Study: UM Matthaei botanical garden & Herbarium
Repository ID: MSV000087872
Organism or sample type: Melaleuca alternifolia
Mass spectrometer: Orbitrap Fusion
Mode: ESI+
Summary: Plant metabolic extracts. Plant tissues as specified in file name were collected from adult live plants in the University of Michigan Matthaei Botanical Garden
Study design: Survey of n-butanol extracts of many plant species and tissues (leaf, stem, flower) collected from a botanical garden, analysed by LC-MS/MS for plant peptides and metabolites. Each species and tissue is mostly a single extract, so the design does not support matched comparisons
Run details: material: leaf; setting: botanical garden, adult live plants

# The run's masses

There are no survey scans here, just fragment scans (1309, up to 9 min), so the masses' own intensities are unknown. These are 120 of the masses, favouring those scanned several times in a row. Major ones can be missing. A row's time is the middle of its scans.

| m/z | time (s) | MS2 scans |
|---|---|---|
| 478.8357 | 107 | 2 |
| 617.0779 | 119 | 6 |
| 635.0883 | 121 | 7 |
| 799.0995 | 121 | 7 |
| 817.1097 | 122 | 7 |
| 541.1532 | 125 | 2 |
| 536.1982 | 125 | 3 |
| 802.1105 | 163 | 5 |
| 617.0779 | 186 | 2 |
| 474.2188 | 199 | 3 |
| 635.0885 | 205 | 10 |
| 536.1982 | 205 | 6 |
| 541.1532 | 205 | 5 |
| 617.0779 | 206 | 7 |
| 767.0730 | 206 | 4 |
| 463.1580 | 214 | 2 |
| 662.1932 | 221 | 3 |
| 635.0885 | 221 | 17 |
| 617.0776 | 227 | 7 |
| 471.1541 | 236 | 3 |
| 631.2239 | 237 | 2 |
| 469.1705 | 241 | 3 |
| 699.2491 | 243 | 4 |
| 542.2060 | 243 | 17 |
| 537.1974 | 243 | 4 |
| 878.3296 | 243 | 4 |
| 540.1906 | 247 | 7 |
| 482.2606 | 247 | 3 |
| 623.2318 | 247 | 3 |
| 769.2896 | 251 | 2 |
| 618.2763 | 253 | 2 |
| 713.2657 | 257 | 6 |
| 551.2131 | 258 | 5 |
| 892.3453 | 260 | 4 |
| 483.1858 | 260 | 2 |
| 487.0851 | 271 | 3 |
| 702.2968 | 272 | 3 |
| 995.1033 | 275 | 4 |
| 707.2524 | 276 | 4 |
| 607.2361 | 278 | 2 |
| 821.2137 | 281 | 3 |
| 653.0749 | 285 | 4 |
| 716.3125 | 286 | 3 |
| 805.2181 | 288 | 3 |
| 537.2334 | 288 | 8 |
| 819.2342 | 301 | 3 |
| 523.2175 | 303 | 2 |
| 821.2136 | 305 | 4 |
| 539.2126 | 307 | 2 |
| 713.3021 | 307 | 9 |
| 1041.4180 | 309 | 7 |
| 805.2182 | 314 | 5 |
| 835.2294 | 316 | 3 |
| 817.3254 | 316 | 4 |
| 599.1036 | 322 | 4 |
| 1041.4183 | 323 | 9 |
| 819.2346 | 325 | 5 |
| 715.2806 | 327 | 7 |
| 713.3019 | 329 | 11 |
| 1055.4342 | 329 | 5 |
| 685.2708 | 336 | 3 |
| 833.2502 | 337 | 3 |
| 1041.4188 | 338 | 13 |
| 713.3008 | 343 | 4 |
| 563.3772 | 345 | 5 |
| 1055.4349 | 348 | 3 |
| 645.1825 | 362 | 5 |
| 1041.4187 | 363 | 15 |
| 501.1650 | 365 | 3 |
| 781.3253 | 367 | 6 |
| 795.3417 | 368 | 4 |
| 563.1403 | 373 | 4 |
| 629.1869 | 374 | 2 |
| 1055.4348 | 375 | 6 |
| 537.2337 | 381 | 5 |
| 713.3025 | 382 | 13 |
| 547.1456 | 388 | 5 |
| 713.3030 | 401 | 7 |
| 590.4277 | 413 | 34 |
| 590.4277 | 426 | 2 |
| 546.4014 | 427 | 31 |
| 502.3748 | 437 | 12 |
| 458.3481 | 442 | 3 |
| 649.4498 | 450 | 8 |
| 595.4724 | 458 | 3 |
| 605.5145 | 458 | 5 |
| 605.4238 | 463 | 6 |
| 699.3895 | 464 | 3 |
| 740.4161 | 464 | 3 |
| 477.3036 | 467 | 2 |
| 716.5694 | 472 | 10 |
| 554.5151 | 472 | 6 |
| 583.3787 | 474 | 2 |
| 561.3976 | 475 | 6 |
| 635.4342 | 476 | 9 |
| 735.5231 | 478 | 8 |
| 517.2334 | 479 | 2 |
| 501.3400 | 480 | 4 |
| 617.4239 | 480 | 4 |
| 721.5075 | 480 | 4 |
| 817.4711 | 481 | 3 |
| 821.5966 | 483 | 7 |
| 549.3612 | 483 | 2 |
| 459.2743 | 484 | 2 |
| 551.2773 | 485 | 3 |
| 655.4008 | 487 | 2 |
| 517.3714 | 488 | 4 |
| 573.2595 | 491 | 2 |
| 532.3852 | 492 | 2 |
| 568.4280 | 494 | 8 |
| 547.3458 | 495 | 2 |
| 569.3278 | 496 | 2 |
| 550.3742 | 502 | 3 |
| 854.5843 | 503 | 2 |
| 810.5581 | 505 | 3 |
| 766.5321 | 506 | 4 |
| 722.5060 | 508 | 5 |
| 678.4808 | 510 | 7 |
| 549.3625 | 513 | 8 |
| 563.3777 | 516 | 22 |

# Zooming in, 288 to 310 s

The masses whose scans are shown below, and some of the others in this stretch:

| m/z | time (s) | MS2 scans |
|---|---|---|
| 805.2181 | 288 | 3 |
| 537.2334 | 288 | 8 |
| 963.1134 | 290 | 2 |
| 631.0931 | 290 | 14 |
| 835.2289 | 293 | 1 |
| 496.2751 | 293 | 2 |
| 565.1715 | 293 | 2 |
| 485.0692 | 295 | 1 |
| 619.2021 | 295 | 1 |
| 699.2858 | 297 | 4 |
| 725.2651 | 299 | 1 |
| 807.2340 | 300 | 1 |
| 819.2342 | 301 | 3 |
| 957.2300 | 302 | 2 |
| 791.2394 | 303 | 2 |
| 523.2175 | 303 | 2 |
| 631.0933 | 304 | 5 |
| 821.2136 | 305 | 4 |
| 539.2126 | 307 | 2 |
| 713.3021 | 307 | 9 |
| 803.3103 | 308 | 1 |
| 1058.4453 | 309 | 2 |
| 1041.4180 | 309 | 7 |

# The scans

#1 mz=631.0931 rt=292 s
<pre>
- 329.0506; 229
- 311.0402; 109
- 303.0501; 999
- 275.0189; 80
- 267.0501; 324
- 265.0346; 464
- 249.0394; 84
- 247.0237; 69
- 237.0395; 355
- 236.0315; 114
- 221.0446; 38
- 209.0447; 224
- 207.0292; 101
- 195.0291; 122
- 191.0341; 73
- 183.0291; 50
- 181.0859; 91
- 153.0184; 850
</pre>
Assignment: [M+H]+ of C28H22O17; a weak lead is O=C(OC1C(Oc2c(-c3ccc(O)c(O)c3)oc3cc(O)cc(O)c3c2=O)OC(C(=O)O)C(O)C1O)c1cc(O)c(O)c(O)c1 or something close to it. Class: Flavonoids.
Peaks: 329.0506: C13H13O10+; 311.0402: C13H11O9+; 303.0501: C15H11O7+; 275.0189: C13H7O7+; 267.0501: C12H11O7+; 265.0346: C12H9O7+; 249.0394: C12H9O6+; 247.0237: C12H7O6+; 237.0395: C11H9O6+; 236.0315: C11H8O6+•; 209.0447: C10H9O5+; 207.0292: C10H7O5+; 195.0291: C9H7O5+; 191.0341: C10H7O4+; 183.0291: C8H7O5+; 181.0859: C10H13O3+; 153.0184: C7H5O4+
Ranked candidates for C28H22O17 [M+H]+: O=C(OC1C(Oc2c(-c3ccc(O)c(O)c3)oc3cc(O)cc(O)c3c2=O)OC(C(=O)O)C(O)C1O)c1cc(O)c(O)c(O)c1, p=0.35; not listed, p=0.65

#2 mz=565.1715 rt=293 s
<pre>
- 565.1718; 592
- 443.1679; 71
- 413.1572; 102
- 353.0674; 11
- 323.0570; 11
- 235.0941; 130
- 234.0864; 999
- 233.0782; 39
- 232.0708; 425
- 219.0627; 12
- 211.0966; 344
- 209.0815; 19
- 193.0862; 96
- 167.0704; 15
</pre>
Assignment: Ion C25H34NaO11S+, likely [M+Na]+ of C25H34O11S; structure open.
Peaks: 565.1718: C25H34NaO11S+ precursor; 443.1679: C22H28NaO8+; 413.1572: C21H26NaO7+; 235.0941: C11H16NaO4+; 234.0864: C11H15NaO4+•; 232.0708: C11H13NaO4+•; 211.0966: C11H15O4+; 193.0862: C11H13O3+

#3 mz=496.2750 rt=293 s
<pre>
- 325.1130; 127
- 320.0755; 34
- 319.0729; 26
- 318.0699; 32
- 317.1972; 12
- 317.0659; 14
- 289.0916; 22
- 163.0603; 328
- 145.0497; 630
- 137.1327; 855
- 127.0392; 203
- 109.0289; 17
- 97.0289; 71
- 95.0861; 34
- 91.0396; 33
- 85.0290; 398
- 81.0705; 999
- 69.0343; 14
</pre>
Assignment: [M+NH4]+ of C22H38O11; a weak lead is Jasminoside N, CC(C)=CCCC(C)=CCOC1OC(COC2OC(CO)C(O)C(O)C2O)C(O)C(O)C1O or something close to it. Class: Prenol lipids.
Peaks: 325.1130: C12H21O10+; 163.0603: C6H11O5+; 145.0497: C6H9O4+; 137.1327: C10H17+; 127.0392: C6H7O3+; 97.0289: C5H5O2+; 85.0290: C4H5O2+; 81.0705: C6H9+
Ranked candidates for C22H38O11 [M+NH4]+: Jasminoside N, CC(C)=CCCC(C)=CCOC1OC(COC2OC(CO)C(O)C(O)C2O)C(O)C(O)C1O, p=0.12; C=CC(C)(CCC=C(C)C)OC1OC(CO)C(OC2OC(CO)C(O)C(O)C2O)C(O)C1O, p=0.09; CC(C)=CCCC(C)=CCOC1OC(CO)C(OC2OC(CO)C(O)C(O)C2O)C(O)C1O, p=0.06; C=CC(C)(CCC=C(C)C)OC1OC(COC2OC(CO)C(O)C(O)C2O)C(O)C(O)C1O (in silico), p=0.03; not listed, p=0.70

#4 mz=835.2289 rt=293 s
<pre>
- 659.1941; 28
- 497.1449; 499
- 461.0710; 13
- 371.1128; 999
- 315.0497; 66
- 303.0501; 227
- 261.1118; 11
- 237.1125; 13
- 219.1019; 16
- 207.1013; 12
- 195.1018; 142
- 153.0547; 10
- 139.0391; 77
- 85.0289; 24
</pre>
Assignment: Ion C36H44NaO21+, likely [M+Na]+ of C36H44O21; structure open. A better scan would help confirm this.
Peaks: 371.1128: C20H19O7+; 315.0497: C16H11O7+; 303.0501: C15H11O7+; 195.1018: C11H15O3+; 139.0391: C7H7O3+
Ranked candidates for C36H44O21 [M+Na]+: COc1cc(O)c2c(=O)c(OC3OC(COC4OC(C)C(OC(C)=O)C(OC5OC(C)C(O)C(O)C5O)C4O)C(O)C(O)C3O)c(-c3ccc(O)c(O)c3)oc2c1, p=0.14; not listed, p=0.86

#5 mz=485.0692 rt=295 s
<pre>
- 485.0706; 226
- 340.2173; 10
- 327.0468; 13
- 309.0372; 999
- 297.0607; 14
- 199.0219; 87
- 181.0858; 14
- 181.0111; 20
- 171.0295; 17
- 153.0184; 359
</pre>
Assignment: [M+Na]+ of C21H18O12; a weak lead is Kaempferol 3-glucuronide, O=C(O)C1OC(Oc2c(-c3ccc(O)cc3)oc3cc(O)cc(O)c3c2=O)C(O)C(O)C1O or something close to it. Class: Flavonoids.
Peaks: 485.0706: C21H18NaO12+ precursor; 309.0372: C15H10NaO6+; 199.0219: C6H8NaO6+; 153.0184: C7H5O4+

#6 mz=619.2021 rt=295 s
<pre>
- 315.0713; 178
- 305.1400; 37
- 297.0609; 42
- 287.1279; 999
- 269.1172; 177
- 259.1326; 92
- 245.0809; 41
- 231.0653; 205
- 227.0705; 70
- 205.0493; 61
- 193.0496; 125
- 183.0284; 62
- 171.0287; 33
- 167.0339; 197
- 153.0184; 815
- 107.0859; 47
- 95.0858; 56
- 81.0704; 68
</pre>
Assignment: Ion formula probably C30H35O14+.
Peaks: 315.0713: C13H15O9+; 297.0609: C13H13O8+; 287.1279: C17H19O4+; 269.1172: C17H17O3+; 259.1326: C16H19O3+; 245.0809: C14H13O4+; 231.0653: C13H11O4+; 227.0705: C14H11O3+; 205.0493: C11H9O4+; 193.0496: C10H9O4+; 183.0284: C8H7O5+; 167.0339: C8H7O4+; 153.0184: C7H5O4+; 107.0859: C8H11+; 95.0858: C7H11+; 81.0704: C6H9+

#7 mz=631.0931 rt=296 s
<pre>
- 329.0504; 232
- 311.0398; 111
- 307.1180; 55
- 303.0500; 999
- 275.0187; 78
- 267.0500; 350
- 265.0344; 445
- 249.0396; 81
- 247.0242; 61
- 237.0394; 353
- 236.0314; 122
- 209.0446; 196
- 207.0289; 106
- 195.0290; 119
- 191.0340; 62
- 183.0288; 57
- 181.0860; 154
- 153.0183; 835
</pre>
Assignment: [M+H]+ of C28H22O17; a weak lead is O=C(OC1C(Oc2c(-c3ccc(O)c(O)c3)oc3cc(O)cc(O)c3c2=O)OC(C(=O)O)C(O)C1O)c1cc(O)c(O)c(O)c1 or something close to it.
Peaks: 329.0504: C13H13O10+; 311.0398: C13H11O9+; 303.0500: C15H11O7+; 275.0187: C13H7O7+; 267.0500: C12H11O7+; 265.0344: C12H9O7+; 249.0396: C12H9O6+; 247.0242: C12H7O6+; 237.0394: C11H9O6+; 236.0314: C11H8O6+•; 209.0446: C10H9O5+; 207.0289: C10H7O5+; 195.0290: C9H7O5+; 191.0340: C10H7O4+; 183.0288: C8H7O5+; 181.0860: C10H13O3+; 153.0183: C7H5O4+
Ranked candidates for C28H22O17 [M+H]+: O=C(OC1C(Oc2c(-c3ccc(O)c(O)c3)oc3cc(O)cc(O)c3c2=O)OC(C(=O)O)C(O)C1O)c1cc(O)c(O)c(O)c1, p=0.35; not listed, p=0.65

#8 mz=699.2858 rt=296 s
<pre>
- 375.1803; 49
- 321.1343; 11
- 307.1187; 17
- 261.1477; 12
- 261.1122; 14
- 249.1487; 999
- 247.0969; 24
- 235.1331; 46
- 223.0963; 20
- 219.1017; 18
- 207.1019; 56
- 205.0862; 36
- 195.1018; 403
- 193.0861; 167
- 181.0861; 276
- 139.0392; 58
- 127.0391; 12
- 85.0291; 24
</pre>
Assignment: Formula candidates: C33H47O16+ 0.87. The first would be C33H46O16 as [M+H]+. Under C33H47O16+: assigned ions: 375.1803 C21H27O6+, 249.1487 C15H21O3+, 235.1331 C14H19O3+, 207.1019 C12H15O3+, 195.1018 C11H15O3+, 193.0861 C11H13O3+, 181.0861 C10H13O3+, 139.0392 C7H7O3+. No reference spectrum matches.

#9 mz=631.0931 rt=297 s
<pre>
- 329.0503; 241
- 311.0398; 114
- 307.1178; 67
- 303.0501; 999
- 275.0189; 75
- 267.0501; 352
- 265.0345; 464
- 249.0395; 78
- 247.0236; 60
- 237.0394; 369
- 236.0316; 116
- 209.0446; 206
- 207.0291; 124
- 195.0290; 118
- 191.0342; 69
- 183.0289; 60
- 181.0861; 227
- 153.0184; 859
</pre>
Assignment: [M+H]+ of C28H22O17; a weak lead is O=C(OC1C(Oc2c(-c3ccc(O)c(O)c3)oc3cc(O)cc(O)c3c2=O)OC(C(=O)O)C(O)C1O)c1cc(O)c(O)c(O)c1 or something close to it. Class: Flavonoids.
Peaks: 329.0503: C13H13O10+; 311.0398: C13H11O9+; 303.0501: C15H11O7+; 275.0189: C13H7O7+; 267.0501: C12H11O7+; 265.0345: C12H9O7+; 249.0395: C12H9O6+; 247.0236: C12H7O6+; 237.0394: C11H9O6+; 236.0316: C11H8O6+•; 209.0446: C10H9O5+; 207.0291: C10H7O5+; 195.0290: C9H7O5+; 191.0342: C10H7O4+; 183.0289: C8H7O5+; 181.0861: C10H13O3+; 153.0184: C7H5O4+
Ranked candidates for C28H22O17 [M+H]+: O=C(OC1C(Oc2c(-c3ccc(O)c(O)c3)oc3cc(O)cc(O)c3c2=O)OC(C(=O)O)C(O)C1O)c1cc(O)c(O)c(O)c1, p=0.35; not listed, p=0.65

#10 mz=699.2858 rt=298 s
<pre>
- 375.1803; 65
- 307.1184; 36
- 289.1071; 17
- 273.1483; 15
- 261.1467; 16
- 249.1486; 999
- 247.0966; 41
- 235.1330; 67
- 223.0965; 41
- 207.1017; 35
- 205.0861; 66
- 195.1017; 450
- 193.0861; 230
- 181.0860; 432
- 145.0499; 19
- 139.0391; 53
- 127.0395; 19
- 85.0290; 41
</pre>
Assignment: Formula candidates: C33H47O16+ 0.88. The first would be C33H46O16 as [M+H]+. Under C33H47O16+: assigned ions: 375.1803 C21H27O6+, 249.1486 C15H21O3+, 247.0966 C14H15O4+, 235.1330 C14H19O3+, 223.0965 C12H15O4+, 205.0861 C12H13O3+, 195.1017 C11H15O3+, 193.0861 C11H13O3+, 181.0860 C10H13O3+, 139.0391 C7H7O3+, 85.0290 C4H5O2+. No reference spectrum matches.

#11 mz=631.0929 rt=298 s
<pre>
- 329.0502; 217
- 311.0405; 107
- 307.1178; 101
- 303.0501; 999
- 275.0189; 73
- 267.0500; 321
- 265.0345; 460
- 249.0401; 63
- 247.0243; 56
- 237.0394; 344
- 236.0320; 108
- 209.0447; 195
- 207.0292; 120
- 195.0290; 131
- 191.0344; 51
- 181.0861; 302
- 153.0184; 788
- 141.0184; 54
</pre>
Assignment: [M+H]+ of C28H22O17; a weak lead is O=C(OC1C(Oc2c(-c3ccc(O)c(O)c3)oc3cc(O)cc(O)c3c2=O)OC(C(=O)O)C(O)C1O)c1cc(O)c(O)c(O)c1 or something close to it.
Peaks: 329.0502: C13H13O10+; 311.0405: C13H11O9+; 303.0501: C15H11O7+; 275.0189: C13H7O7+; 267.0500: C12H11O7+; 265.0345: C12H9O7+; 249.0401: C12H9O6+; 247.0243: C12H7O6+; 237.0394: C11H9O6+; 236.0320: C11H8O6+•; 209.0447: C10H9O5+; 207.0292: C10H7O5+; 195.0290: C9H7O5+; 191.0344: C10H7O4+; 181.0861: C10H13O3+; 153.0184: C7H5O4+; 141.0184: C6H5O4+
Ranked candidates for C28H22O17 [M+H]+: O=C(OC1C(Oc2c(-c3ccc(O)c(O)c3)oc3cc(O)cc(O)c3c2=O)OC(C(=O)O)C(O)C1O)c1cc(O)c(O)c(O)c1, p=0.35; not listed, p=0.65

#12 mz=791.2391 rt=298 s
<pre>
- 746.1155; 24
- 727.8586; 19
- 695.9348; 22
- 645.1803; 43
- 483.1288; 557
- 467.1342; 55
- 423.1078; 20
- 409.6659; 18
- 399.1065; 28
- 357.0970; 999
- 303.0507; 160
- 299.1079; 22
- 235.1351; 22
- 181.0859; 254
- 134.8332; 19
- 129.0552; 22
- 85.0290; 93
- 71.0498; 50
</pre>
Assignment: By mass alone: 85.0290 C4H5O2+, 71.0498 C4H7O+. Formula: undetermined. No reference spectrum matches.

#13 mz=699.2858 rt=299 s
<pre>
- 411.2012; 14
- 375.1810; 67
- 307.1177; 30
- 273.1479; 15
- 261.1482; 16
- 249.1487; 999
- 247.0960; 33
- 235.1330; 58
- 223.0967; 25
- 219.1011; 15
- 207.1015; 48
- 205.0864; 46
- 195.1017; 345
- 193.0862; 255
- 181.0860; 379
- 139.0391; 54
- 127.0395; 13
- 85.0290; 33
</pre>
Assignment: Formula candidates: C33H47O16+ 0.85. The first would be C33H46O16 as [M+H]+. Under C33H47O16+: fragments: 375.1810 C21H27O6+, 249.1487 C15H21O3+, 235.1330 C14H19O3+, 207.1015 C12H15O3+, 205.0864 C12H13O3+, 195.1017 C11H15O3+, 193.0862 C11H13O3+, 181.0860 C10H13O3+, 139.0391 C7H7O3+. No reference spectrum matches.

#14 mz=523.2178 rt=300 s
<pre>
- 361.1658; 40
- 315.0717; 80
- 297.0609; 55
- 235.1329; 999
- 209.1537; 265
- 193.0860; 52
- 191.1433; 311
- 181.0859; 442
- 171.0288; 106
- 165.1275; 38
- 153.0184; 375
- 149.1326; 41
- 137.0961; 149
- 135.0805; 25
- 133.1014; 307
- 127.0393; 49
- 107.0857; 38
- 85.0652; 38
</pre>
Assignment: Ion formula probably C26H35O11+.
Peaks: 315.0717: C13H15O9+; 297.0609: C13H13O8+; 235.1329: C14H19O3+; 209.1537: C13H21O2+; 193.0860: C11H13O3+; 191.1433: C13H19O+; 181.0859: C10H13O3+; 171.0288: C7H7O5+; 153.0184: C7H5O4+; 149.1326: C11H17+; 137.0961: C9H13O+; 133.1014: C10H13+; 127.0393: C6H7O3+

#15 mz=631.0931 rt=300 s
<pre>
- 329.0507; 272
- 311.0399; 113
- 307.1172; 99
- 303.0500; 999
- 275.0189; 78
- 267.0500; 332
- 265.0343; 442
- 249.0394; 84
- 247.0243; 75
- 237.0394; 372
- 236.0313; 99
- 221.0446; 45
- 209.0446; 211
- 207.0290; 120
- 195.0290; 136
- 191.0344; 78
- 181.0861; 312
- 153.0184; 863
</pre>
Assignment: [M+H]+ of C28H22O17; a weak lead is O=C(OC1C(Oc2c(-c3ccc(O)c(O)c3)oc3cc(O)cc(O)c3c2=O)OC(C(=O)O)C(O)C1O)c1cc(O)c(O)c(O)c1 or something close to it.
Peaks: 329.0507: C13H13O10+; 311.0399: C13H11O9+; 303.0500: C15H11O7+; 275.0189: C13H7O7+; 267.0500: C12H11O7+; 265.0343: C12H9O7+; 249.0394: C12H9O6+; 247.0243: C12H7O6+; 237.0394: C11H9O6+; 221.0446: C11H9O5+; 209.0446: C10H9O5+; 207.0290: C10H7O5+; 195.0290: C9H7O5+; 191.0344: C10H7O4+; 181.0861: C10H13O3+; 153.0184: C7H5O4+
Ranked candidates for C28H22O17 [M+H]+: O=C(OC1C(Oc2c(-c3ccc(O)c(O)c3)oc3cc(O)cc(O)c3c2=O)OC(C(=O)O)C(O)C1O)c1cc(O)c(O)c(O)c1, p=0.35; not listed, p=0.65

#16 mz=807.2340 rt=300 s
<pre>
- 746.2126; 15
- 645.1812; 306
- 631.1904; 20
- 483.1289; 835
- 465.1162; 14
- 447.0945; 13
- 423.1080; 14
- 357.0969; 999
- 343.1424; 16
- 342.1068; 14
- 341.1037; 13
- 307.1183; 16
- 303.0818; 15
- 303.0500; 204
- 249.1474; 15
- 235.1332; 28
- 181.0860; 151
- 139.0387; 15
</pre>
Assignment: Precursor loses C6H10O5 to 645.1812, C12H20O10 to 483.1289. Formula: undetermined. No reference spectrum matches.

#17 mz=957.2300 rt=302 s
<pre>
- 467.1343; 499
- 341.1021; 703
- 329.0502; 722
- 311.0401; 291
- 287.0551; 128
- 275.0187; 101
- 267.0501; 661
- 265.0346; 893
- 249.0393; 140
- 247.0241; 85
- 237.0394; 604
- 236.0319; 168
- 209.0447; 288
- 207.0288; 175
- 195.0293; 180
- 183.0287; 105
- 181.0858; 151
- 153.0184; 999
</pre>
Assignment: Ion C44H45O24+, likely [M+H]+ of C44H44O24; structure open.
Peaks: 467.1343: C25H23O9+; 341.1021: C19H17O6+; 329.0502: C13H13O10+; 311.0401: C13H11O9+; 287.0551: C15H11O6+; 275.0187: C13H7O7+; 267.0501: C12H11O7+; 265.0346: C12H9O7+; 249.0393: C12H9O6+; 247.0241: C12H7O6+; 237.0394: C11H9O6+; 236.0319: C11H8O6+•; 209.0447: C10H9O5+; 207.0288: C10H7O5+; 195.0293: C9H7O5+; 183.0287: C8H7O5+; 181.0858: C10H13O3+; 153.0184: C7H5O4+

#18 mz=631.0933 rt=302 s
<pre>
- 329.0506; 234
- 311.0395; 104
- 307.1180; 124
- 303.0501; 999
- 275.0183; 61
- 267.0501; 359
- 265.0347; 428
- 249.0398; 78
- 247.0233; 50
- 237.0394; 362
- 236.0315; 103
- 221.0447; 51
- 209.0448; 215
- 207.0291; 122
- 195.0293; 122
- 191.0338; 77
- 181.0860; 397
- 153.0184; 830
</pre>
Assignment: [M+H]+ of C28H22O17; a weak lead is O=C(OC1C(Oc2c(-c3ccc(O)c(O)c3)oc3cc(O)cc(O)c3c2=O)OC(C(=O)O)C(O)C1O)c1cc(O)c(O)c(O)c1 or something close to it.
Peaks: 329.0506: C13H13O10+; 311.0395: C13H11O9+; 303.0501: C15H11O7+; 275.0183: C13H7O7+; 267.0501: C12H11O7+; 265.0347: C12H9O7+; 249.0398: C12H9O6+; 247.0233: C12H7O6+; 237.0394: C11H9O6+; 236.0315: C11H8O6+•; 221.0447: C11H9O5+; 209.0448: C10H9O5+; 207.0291: C10H7O5+; 195.0293: C9H7O5+; 191.0338: C10H7O4+; 181.0860: C10H13O3+; 153.0184: C7H5O4+
Ranked candidates for C28H22O17 [M+H]+: O=C(OC1C(Oc2c(-c3ccc(O)c(O)c3)oc3cc(O)cc(O)c3c2=O)OC(C(=O)O)C(O)C1O)c1cc(O)c(O)c(O)c1, p=0.35; not listed, p=0.65

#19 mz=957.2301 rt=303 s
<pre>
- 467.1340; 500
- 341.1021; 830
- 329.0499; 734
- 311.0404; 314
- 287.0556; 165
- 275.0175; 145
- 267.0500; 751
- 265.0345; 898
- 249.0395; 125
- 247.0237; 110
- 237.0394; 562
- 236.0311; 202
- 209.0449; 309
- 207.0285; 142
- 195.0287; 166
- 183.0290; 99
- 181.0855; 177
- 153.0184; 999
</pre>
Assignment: Ion C44H45O24+, likely [M+H]+ of C44H44O24; structure open.
Peaks: 467.1340: C25H23O9+; 341.1021: C19H17O6+; 329.0499: C13H13O10+; 311.0404: C13H11O9+; 287.0556: C15H11O6+; 275.0175: C13H7O7+; 267.0500: C12H11O7+; 265.0345: C12H9O7+; 249.0395: C12H9O6+; 247.0237: C12H7O6+; 237.0394: C11H9O6+; 236.0311: C11H8O6+•; 209.0449: C10H9O5+; 207.0285: C10H7O5+; 195.0287: C9H7O5+; 183.0290: C8H7O5+; 181.0855: C10H13O3+; 153.0184: C7H5O4+

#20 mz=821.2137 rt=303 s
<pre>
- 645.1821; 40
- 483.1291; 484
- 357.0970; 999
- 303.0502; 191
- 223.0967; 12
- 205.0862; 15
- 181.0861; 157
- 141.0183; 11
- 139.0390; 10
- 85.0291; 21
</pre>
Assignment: Ion formula probably C37H41O21+.
Peaks: 645.1821: C31H33O15+; 483.1291: C25H23O10+; 357.0970: C19H17O7+; 303.0502: C15H11O7+; 181.0861: C10H13O3+

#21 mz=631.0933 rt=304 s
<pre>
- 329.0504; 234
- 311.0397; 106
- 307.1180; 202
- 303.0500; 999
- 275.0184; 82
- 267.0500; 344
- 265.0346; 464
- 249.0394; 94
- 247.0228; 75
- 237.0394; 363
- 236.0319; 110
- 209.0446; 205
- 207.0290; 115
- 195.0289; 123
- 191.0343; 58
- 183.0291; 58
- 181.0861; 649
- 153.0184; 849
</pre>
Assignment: [M+H]+ of C28H22O17; a weak lead is O=C(OC1C(Oc2c(-c3ccc(O)c(O)c3)oc3cc(O)cc(O)c3c2=O)OC(C(=O)O)C(O)C1O)c1cc(O)c(O)c(O)c1 or something close to it.
Peaks: 329.0504: C13H13O10+; 311.0397: C13H11O9+; 303.0500: C15H11O7+; 275.0184: C13H7O7+; 267.0500: C12H11O7+; 265.0346: C12H9O7+; 249.0394: C12H9O6+; 247.0228: C12H7O6+; 237.0394: C11H9O6+; 236.0319: C11H8O6+•; 209.0446: C10H9O5+; 207.0290: C10H7O5+; 195.0289: C9H7O5+; 191.0343: C10H7O4+; 183.0291: C8H7O5+; 181.0861: C10H13O3+; 153.0184: C7H5O4+
Ranked candidates for C28H22O17 [M+H]+: O=C(OC1C(Oc2c(-c3ccc(O)c(O)c3)oc3cc(O)cc(O)c3c2=O)OC(C(=O)O)C(O)C1O)c1cc(O)c(O)c(O)c1, p=0.35; not listed, p=0.65

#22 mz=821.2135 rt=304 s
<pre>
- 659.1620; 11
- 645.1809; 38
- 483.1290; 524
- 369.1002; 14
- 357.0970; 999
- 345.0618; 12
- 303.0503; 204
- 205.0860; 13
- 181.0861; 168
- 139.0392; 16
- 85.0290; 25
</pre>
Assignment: Ion formula probably C37H41O21+.
Peaks: 483.1290: C25H23O10+; 357.0970: C19H17O7+; 303.0503: C15H11O7+; 181.0861: C10H13O3+

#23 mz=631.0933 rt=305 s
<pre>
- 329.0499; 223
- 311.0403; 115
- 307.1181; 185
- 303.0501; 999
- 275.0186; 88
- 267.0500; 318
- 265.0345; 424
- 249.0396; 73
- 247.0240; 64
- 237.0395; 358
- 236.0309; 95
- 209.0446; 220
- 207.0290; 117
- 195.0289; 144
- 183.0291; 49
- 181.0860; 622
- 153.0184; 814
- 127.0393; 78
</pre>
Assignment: [M+H]+ of C28H22O17; a weak lead is O=C(OC1C(Oc2c(-c3ccc(O)c(O)c3)oc3cc(O)cc(O)c3c2=O)OC(C(=O)O)C(O)C1O)c1cc(O)c(O)c(O)c1 or something close to it.
Peaks: 329.0499: C13H13O10+; 311.0403: C13H11O9+; 303.0501: C15H11O7+; 275.0186: C13H7O7+; 267.0500: C12H11O7+; 265.0345: C12H9O7+; 249.0396: C12H9O6+; 247.0240: C12H7O6+; 237.0395: C11H9O6+; 209.0446: C10H9O5+; 207.0290: C10H7O5+; 195.0289: C9H7O5+; 183.0291: C8H7O5+; 181.0860: C10H13O3+; 153.0184: C7H5O4+; 127.0393: C6H7O3+
Ranked candidates for C28H22O17 [M+H]+: O=C(OC1C(Oc2c(-c3ccc(O)c(O)c3)oc3cc(O)cc(O)c3c2=O)OC(C(=O)O)C(O)C1O)c1cc(O)c(O)c(O)c1, p=0.35; not listed, p=0.65

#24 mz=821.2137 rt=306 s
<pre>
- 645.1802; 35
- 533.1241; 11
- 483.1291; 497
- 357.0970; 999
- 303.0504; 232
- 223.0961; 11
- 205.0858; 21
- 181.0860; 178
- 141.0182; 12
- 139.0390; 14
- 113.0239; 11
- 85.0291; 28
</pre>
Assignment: Ion formula probably C37H41O21+.
Peaks: 483.1291: C25H23O10+; 357.0970: C19H17O7+; 303.0504: C15H11O7+; 181.0860: C10H13O3+

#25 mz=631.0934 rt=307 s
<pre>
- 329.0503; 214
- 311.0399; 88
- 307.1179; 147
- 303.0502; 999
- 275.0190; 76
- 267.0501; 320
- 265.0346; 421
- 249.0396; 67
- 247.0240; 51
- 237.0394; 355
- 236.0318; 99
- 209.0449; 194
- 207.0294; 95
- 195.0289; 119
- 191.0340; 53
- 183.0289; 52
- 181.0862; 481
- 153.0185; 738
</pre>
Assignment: [M+H]+ of C28H22O17; a weak lead is O=C(OC1C(Oc2c(-c3ccc(O)c(O)c3)oc3cc(O)cc(O)c3c2=O)OC(C(=O)O)C(O)C1O)c1cc(O)c(O)c(O)c1 or something close to it.
Peaks: 329.0503: C13H13O10+; 311.0399: C13H11O9+; 303.0502: C15H11O7+; 275.0190: C13H7O7+; 267.0501: C12H11O7+; 265.0346: C12H9O7+; 249.0396: C12H9O6+; 247.0240: C12H7O6+; 237.0394: C11H9O6+; 209.0449: C10H9O5+; 207.0294: C10H7O5+; 195.0289: C9H7O5+; 191.0340: C10H7O4+; 183.0289: C8H7O5+; 181.0862: C10H13O3+; 153.0185: C7H5O4+
Ranked candidates for C28H22O17 [M+H]+: O=C(OC1C(Oc2c(-c3ccc(O)c(O)c3)oc3cc(O)cc(O)c3c2=O)OC(C(=O)O)C(O)C1O)c1cc(O)c(O)c(O)c1, p=0.35; not listed, p=0.65

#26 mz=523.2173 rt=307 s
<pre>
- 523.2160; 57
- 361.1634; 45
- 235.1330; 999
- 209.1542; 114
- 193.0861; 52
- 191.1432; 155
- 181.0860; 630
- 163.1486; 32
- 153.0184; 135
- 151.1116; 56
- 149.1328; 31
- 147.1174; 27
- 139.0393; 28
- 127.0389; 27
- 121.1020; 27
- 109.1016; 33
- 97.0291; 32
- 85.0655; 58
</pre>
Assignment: Ion formula probably C26H35O11+.
Peaks: 523.2160: C26H35O11+ precursor; 361.1634: C20H25O6+; 235.1330: C14H19O3+; 209.1542: C13H21O2+; 193.0861: C11H13O3+; 191.1432: C13H19O+; 181.0860: C10H13O3+; 153.0184: C7H5O4+; 151.1116: C10H15O+; 85.0655: C5H9O+

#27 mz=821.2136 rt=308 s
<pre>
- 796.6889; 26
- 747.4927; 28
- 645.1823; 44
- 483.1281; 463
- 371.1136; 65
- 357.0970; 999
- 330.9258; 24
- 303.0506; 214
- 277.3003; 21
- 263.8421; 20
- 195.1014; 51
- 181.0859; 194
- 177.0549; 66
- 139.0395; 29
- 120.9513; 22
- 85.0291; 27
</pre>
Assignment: Ion formula probably C37H41O21+.
Peaks: 645.1823: C31H33O15+; 483.1281: C25H23O10+; 371.1136: C20H19O7+; 357.0970: C19H17O7+; 303.0506: C15H11O7+; 195.1014: C11H15O3+; 181.0859: C10H13O3+; 177.0549: C10H9O3+

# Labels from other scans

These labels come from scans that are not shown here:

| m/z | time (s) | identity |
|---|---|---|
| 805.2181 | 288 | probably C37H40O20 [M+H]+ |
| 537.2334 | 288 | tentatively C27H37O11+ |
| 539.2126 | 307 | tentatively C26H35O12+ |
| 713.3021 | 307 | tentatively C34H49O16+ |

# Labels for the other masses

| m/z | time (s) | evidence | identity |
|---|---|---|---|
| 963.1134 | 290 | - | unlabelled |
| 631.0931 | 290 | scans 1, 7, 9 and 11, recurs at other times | tentatively O=C(OC1C(Oc2c(-c3ccc(O)c(O)c3)oc3cc(O)cc(O)c3c2=O)OC(C(=O)O)C(O)C1O)c1cc(O)c(O)c(O)c1 or an isomer, C28H22O17 [M+H]+ (perhaps background, or a peak's tail) |
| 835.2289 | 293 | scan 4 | probably C36H44O21 [M+Na]+ |
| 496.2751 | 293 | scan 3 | tentatively Jasminoside N or an isomer, C22H38O11 [M+NH4]+ |
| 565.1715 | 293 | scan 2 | probably C25H34O11S [M+Na]+ |
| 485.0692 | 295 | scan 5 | tentatively Kaempferol 3-glucuronide or an isomer, C21H18O12 [M+Na]+ |
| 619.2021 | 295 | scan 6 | tentatively C30H35O14+ |
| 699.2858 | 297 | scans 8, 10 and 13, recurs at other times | unlabelled (perhaps background, or a peak's tail) |
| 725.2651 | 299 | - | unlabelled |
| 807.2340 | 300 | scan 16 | unlabelled |
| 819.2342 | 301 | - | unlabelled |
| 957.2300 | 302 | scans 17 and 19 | probably C44H44O24 [M+H]+ |
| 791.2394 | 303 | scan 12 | unlabelled |
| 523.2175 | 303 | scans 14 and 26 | tentatively C26H35O11+ |
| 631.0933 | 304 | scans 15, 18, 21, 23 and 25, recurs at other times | tentatively O=C(OC1C(Oc2c(-c3ccc(O)c(O)c3)oc3cc(O)cc(O)c3c2=O)OC(C(=O)O)C(O)C1O)c1cc(O)c(O)c(O)c1 or an isomer, C28H22O17 [M+H]+ (perhaps background, or a peak's tail) |
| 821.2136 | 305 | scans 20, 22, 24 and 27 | tentatively C37H41O21+ |
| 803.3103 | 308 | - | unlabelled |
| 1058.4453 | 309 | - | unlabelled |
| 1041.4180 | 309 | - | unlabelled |